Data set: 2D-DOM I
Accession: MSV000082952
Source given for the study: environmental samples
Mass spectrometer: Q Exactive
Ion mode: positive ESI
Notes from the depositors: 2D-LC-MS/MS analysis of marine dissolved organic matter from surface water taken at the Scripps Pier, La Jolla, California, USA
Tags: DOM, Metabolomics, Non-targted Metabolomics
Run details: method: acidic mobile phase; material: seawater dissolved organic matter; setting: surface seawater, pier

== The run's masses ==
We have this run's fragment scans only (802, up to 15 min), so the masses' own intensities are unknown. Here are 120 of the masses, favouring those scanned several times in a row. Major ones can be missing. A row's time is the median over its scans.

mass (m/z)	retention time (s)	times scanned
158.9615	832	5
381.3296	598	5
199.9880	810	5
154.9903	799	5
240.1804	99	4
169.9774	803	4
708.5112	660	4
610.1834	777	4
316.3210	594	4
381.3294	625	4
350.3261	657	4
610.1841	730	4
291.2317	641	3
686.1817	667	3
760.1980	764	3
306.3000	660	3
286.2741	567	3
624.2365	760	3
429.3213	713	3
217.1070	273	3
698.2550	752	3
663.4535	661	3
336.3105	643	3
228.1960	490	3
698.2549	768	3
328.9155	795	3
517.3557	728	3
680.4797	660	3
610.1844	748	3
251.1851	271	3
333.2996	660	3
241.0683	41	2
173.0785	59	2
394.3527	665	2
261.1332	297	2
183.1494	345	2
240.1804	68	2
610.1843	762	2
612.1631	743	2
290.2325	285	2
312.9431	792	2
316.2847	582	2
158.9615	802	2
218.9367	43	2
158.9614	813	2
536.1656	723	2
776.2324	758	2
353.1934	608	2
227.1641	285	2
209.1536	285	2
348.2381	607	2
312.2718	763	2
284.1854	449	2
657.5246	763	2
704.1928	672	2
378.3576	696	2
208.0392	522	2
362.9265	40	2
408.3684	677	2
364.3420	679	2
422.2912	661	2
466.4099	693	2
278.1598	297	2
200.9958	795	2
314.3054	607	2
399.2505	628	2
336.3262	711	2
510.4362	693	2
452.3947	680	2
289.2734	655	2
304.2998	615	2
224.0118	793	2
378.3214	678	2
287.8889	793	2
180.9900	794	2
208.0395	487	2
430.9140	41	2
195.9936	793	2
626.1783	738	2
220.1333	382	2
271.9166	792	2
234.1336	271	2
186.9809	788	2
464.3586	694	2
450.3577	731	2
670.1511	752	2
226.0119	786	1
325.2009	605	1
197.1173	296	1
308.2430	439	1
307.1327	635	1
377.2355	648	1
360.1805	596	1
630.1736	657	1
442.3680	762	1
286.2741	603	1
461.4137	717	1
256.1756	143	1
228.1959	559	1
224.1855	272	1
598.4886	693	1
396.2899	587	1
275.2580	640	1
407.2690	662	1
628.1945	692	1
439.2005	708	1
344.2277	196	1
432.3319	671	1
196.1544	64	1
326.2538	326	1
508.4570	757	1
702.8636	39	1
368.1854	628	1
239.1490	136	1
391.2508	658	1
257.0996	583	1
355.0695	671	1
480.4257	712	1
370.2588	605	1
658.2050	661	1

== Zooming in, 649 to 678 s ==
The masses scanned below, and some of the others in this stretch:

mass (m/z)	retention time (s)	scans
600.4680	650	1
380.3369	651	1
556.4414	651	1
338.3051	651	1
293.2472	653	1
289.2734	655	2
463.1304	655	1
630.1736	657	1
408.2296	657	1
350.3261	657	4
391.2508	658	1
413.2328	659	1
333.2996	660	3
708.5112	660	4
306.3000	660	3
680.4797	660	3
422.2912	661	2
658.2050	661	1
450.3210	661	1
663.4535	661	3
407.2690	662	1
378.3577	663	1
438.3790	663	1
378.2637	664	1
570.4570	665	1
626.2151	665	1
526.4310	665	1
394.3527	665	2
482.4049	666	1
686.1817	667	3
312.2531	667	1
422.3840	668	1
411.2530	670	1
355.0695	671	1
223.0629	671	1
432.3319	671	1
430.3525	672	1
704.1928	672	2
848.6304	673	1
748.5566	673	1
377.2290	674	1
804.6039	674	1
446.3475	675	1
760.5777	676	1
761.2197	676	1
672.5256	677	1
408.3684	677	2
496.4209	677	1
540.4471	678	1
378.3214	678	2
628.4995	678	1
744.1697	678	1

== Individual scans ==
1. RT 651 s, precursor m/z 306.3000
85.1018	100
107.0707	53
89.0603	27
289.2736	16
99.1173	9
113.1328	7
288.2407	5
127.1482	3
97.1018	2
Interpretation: Fragments: 289.2736 C17H37O3+, 107.0707 C4H11O3+, 99.1173 C7H15+, 85.1018 C6H13+. Likely formula C17H36O3 ([M+NH4]+, ion C17H40NO3+). Likely class: Organooxygen compounds.
Structure candidates for C17H36O3 [M+NH4]+, most likely first:
  16% 2-(2-tridecoxyethoxy)ethanol, CCCCCCCCCCCCCOCCOCCO
  8% 2-[2-(11-methyldodecoxy)ethoxy]ethanol, CC(C)CCCCCCCCCCOCCOCCO
  3% CCC(C)CCCCCCCCCOCCOCCO (in silico)
  73% not listed

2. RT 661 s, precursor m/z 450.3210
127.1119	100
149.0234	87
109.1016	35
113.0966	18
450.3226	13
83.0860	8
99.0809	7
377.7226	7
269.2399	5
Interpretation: Tentative composition C26H44NO5+. Likely class: Benzene and substituted derivatives.

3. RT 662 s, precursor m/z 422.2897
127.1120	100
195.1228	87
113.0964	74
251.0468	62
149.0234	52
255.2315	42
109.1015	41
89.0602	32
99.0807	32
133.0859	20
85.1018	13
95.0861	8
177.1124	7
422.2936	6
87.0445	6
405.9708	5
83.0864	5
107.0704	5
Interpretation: Ion formula C24H40NO5+; adduct and structure open.

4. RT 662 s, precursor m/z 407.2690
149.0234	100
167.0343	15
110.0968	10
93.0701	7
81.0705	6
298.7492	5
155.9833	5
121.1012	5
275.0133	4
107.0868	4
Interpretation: Fragments with one fitting formula: 110.0968 C7H12N+, 93.0701 C7H9+, 81.0705 C6H9+.

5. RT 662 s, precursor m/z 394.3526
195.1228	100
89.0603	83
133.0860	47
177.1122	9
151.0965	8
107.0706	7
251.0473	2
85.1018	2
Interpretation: Likely formula C21H44O5 ([M+NH4]+, ion C21H48NO5+). Likely class: Organooxygen compounds.
Structure candidates for C21H44O5 [M+NH4]+, most likely first:
  13% 2-[2-[2-(2-tridecoxyethoxy)ethoxy]ethoxy]ethanol, CCCCCCCCCCCCCOCCOCCOCCOCCO
  6% 2-[2-[2-(2-tridecan-7-yloxyethoxy)ethoxy]ethoxy]ethanol, CCCCCCC(CCCCCC)OCCOCCOCCOCCO
  4% CCCCCCCCCCCC(C)OCCOCCOCCOCCO (in silico)
  77% not listed

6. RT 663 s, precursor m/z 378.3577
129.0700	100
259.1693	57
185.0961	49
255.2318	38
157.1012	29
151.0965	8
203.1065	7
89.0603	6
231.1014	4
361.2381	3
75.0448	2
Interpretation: Tentative composition C21H48NO4+. A better scan would help confirm this.

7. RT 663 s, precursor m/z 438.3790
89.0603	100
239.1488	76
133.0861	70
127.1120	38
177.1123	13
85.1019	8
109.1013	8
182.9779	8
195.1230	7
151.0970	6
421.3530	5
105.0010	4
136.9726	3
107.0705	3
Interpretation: Likely formula C23H48O6 ([M+NH4]+, ion C23H52NO6+). Likely class: Organooxygen compounds.
Structure candidates for C23H48O6 [M+NH4]+, most likely first:
  13% 2-[2-[2-[2-(2-tridecoxyethoxy)ethoxy]ethoxy]ethoxy]ethanol, CCCCCCCCCCCCCOCCOCCOCCOCCOCCO
  8% CCCCCCCCCCCC(C)OCCOCCOCCOCCOCCO (in silico)
  3% CCCCCCCC(CCCCC)OCCOCCOCCOCCOCCO
  76% not listed

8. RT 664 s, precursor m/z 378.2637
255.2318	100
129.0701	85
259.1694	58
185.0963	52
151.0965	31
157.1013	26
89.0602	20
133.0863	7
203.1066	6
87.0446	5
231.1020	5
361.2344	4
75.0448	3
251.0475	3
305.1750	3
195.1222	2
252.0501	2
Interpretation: Ion formula C22H36NO4+; adduct and structure open.

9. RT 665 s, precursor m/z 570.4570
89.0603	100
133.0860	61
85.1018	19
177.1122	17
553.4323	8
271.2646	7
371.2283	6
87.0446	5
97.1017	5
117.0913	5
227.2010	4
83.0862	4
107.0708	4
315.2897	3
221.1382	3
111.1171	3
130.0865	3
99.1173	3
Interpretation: Fragment formulas: 553.4323 C29H61O9+, 271.2646 C17H35O2+, 177.1122 C8H17O4+, 133.0860 C6H13O3+, 89.0603 C4H9O2+, 85.1018 C6H13+. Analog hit: Polidocanol | CCCCCCCCCCCCOCCOCCOCCOCCOCCOCCOCCOCCOCCO | [M+NH4]+ | delta -30.0106 | -CH2O. So [M+NH4]+ of C29H60O9. The formula is firmer than the structure.

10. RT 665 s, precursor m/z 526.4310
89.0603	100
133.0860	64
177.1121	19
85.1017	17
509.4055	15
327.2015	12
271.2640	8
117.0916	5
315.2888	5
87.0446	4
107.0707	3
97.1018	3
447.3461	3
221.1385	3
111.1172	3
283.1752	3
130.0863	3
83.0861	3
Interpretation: Likely formula C27H56O8 ([M+NH4]+, ion C27H60NO8+). Likely class: Organooxygen compounds.
Structure candidates for C27H56O8 [M+NH4]+, most likely first:
  19% CCCCCCCCCCCCCOCCOCCOCCOCCOCCOCCOCCO
  10% CCCCCCCCCCCC(C)OCCOCCOCCOCCOCCOCCOCCO (in silico)
  71% not listed

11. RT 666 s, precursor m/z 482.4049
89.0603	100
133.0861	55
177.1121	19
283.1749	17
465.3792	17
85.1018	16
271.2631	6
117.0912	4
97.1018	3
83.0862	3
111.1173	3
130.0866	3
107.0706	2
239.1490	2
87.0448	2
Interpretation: Assigned ions: 465.3792 C25H53O7+, 283.1749 C12H27O7+. Likely formula C25H52O7 ([M+NH4]+, ion C25H56NO7+). Likely class: Organooxygen compounds.

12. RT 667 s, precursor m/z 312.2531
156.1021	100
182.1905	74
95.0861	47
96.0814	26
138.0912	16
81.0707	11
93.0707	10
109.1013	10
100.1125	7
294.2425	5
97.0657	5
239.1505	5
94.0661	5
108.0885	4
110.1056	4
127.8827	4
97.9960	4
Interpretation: Tentative composition C18H34NO3+.

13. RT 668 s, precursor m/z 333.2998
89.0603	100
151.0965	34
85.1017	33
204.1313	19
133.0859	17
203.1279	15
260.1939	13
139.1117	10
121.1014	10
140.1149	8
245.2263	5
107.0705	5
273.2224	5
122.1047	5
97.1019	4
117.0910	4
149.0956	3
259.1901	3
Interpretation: Likely formula C19H40O4 ([M+H]+, ion C19H41O4+). Likely class: Organooxygen compounds.
Structure candidates for C19H40O4 [M+H]+, most likely first:
  17% 2-[2-(2-tridecoxyethoxy)ethoxy]ethanol, CCCCCCCCCCCCCOCCOCCOCCO
  83% not listed

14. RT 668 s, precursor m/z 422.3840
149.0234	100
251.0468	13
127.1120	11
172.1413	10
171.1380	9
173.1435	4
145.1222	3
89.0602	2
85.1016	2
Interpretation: Tentative composition C23H52NO5+.

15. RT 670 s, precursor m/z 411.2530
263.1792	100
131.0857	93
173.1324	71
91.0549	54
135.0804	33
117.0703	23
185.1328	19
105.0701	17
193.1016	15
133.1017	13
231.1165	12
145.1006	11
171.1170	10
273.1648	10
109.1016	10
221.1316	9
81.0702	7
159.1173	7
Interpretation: Likely formula C26H34O4 ([M+H]+, ion C26H35O4+).

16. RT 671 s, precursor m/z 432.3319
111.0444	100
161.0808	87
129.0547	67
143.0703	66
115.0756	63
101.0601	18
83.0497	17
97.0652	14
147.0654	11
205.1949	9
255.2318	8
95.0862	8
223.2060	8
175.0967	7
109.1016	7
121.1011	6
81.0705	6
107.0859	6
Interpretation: Likely formula C23H42O6 ([M+NH4]+, ion C23H46NO6+). Likely class: Fatty Acyls.

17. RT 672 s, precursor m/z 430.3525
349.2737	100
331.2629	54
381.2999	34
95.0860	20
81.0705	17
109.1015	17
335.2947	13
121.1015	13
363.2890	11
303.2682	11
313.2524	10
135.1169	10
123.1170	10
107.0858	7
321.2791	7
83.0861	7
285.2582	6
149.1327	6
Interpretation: Ion formula C24H48NO5+; adduct and structure open.

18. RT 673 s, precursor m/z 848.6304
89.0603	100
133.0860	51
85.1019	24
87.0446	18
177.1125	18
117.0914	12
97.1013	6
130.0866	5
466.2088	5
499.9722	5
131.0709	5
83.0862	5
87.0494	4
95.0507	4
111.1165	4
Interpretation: Peaks explained: 177.1125 C8H17O4+, 133.0860 C6H13O3+, 117.0914 C6H13O2+, 89.0603 C4H9O2+, 87.0446 C4H7O2+, 85.1019 C6H13+. Likely formula C42H86O15 ([M+NH4]+, ion C42H90NO15+). Likely class: Organooxygen compounds.
Structure candidates for C42H86O15 [M+NH4]+, most likely first:
  47% CCCCCCCCCCCCCCOCCOCCOCCOCCOCCOCCOCCOCCOCCOCCOCCOCCOCCOCCO
  53% not listed

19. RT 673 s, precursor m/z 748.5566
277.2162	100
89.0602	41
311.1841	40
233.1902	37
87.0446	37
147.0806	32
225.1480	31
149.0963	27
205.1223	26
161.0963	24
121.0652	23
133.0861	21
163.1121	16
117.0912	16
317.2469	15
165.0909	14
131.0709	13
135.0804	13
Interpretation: Peaks explained: 277.2162 C18H29O2+, 233.1902 C16H25O+, 147.0806 C10H11O+, 87.0446 C4H7O2+. Likely formula C40H74O11 ([M+NH4]+, ion C40H78NO11+).

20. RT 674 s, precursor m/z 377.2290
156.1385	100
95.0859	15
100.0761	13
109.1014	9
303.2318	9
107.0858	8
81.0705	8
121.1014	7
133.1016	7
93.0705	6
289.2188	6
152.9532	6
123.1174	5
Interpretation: Tentative formulas, best first: C17H33N2O7+, score 0.35. Fragments with one fitting formula: 109.1014 C8H13+, 107.0858 C8H11+, 100.0761 C5H10NO+, 95.0859 C7H11+, 81.0705 C6H9+.

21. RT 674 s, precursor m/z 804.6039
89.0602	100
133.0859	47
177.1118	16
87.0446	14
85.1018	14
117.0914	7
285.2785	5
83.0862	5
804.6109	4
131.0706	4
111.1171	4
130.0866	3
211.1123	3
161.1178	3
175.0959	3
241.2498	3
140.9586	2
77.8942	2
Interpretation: Assigned product ions: 177.1118 C8H17O4+, 133.0859 C6H13O3+, 117.0914 C6H13O2+, 89.0602 C4H9O2+, 87.0446 C4H7O2+, 85.1018 C6H13+. Likely formula C40H82O14 ([M+NH4]+, ion C40H86NO14+). Likely class: Organooxygen compounds.
Structure candidates for C40H82O14 [M+NH4]+, most likely first:
  49% CCCCCCCCCCCCCCOCCOCCOCCOCCOCCOCCOCCOCCOCCOCCOCCOCCOCCO
  51% not listed

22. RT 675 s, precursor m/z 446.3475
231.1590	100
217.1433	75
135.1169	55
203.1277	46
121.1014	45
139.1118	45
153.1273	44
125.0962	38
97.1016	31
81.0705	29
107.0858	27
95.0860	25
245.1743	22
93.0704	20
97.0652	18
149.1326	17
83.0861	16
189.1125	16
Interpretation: Likely formula C24H44O6 ([M+NH4]+, ion C24H48NO6+). Likely class: Fatty Acyls.

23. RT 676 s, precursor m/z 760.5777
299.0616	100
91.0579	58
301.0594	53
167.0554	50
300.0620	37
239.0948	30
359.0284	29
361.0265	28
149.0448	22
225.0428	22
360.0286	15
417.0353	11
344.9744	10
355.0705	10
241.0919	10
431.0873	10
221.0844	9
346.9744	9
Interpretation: Likely siloxane background ion.

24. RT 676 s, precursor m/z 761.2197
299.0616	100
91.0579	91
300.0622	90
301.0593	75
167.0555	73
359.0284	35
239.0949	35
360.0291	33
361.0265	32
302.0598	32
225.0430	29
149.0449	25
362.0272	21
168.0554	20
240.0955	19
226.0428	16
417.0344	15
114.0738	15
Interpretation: Fragments with one fitting formula: 168.0554 C10H6N3+.

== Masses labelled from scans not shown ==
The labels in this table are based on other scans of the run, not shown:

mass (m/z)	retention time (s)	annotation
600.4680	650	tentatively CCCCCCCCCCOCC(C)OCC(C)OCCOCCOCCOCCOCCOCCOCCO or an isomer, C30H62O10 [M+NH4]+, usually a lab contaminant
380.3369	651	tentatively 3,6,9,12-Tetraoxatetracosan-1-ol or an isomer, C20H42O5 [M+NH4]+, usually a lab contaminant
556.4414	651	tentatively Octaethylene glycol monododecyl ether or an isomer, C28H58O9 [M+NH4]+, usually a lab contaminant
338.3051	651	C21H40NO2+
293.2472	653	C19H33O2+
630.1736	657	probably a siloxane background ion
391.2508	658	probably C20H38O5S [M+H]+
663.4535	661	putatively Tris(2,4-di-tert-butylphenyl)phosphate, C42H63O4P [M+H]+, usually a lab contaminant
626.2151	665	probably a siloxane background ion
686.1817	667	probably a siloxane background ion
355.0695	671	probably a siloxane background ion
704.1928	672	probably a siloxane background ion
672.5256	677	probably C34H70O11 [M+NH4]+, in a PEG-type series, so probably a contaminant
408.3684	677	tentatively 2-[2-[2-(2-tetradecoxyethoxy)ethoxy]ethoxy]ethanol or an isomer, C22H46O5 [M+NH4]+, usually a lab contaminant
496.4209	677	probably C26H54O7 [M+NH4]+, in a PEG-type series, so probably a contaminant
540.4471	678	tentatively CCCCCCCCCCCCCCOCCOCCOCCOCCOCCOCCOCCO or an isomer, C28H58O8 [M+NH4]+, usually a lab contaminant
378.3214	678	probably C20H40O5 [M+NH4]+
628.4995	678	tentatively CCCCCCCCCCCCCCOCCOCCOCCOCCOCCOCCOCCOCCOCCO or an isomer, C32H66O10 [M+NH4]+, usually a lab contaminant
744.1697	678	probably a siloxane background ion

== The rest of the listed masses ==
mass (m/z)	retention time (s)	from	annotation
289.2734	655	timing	probably [M+H]+ of the molecule that gives 306.3000 (C17H36O3), in a PEG-type series, so probably a contaminant
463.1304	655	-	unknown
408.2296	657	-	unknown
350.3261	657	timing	probably [M+NH4]+ of the molecule that gives 333.2996 (C19H40O4)
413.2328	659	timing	probably [M+Na]+ of the molecule that gives 391.2508 (C20H38O5S)
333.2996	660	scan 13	probably C19H40O4 [M+H]+
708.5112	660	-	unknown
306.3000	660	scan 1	probably C17H36O3 [M+NH4]+, in a PEG-type series, so probably a contaminant
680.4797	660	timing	probably [M+NH4]+ of the molecule that gives 663.4535 (putatively Tris(2,4-di-tert-butylphenyl)phosphate), usually a lab contaminant
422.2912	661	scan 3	C24H40NO5+
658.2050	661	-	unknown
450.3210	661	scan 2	tentatively C26H44NO5+
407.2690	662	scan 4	unknown
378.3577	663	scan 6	tentatively C21H48NO4+, in a PEG-type series, so probably a contaminant
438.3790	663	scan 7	probably C23H48O6 [M+NH4]+, in a PEG-type series, so probably a contaminant
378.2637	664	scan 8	C22H36NO4+
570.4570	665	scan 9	probably C29H60O9 [M+NH4]+, in a PEG-type series, so probably a contaminant
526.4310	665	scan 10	probably C27H56O8 [M+NH4]+, in a PEG-type series, so probably a contaminant
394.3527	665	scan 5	probably C21H44O5 [M+NH4]+, in a PEG-type series, so probably a contaminant
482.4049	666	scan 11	probably C25H52O7 [M+NH4]+, in a PEG-type series, so probably a contaminant
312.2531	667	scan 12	tentatively C18H34NO3+
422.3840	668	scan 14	tentatively C23H52NO5+, in a PEG-type series, so probably a contaminant
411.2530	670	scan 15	probably C26H34O4 [M+H]+
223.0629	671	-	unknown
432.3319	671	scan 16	probably C23H42O6 [M+NH4]+
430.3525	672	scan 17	C24H48NO5+
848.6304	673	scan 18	probably C42H86O15 [M+NH4]+
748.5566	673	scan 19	probably C40H74O11 [M+NH4]+
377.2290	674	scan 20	unknown
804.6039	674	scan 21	probably C40H82O14 [M+NH4]+
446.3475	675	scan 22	probably C24H44O6 [M+NH4]+
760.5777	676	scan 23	probably a siloxane background ion
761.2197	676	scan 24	unknown

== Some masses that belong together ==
- At 658 s, 2 masses probably come from one molecule, C20H38O5S: 391.2508 [M+H]+ and 413.2328 [M+Na]+.
- At 660 s, 2 masses probably come from one molecule, C19H40O4: 333.2996 [M+H]+ and 350.3261 [M+NH4]+.
- At 660 s, 2 masses probably come from one molecule, C17H36O3, in a PEG-type series, so probably a contaminant: 306.3000 [M+NH4]+ and 289.2734 [M+H]+.
- At 661 s, 2 masses probably come from one molecule, putatively Tris(2,4-di-tert-butylphenyl)phosphate (C42H63O4P), usually a lab contaminant: 663.4535 [M+H]+ and 680.4797 [M+NH4]+.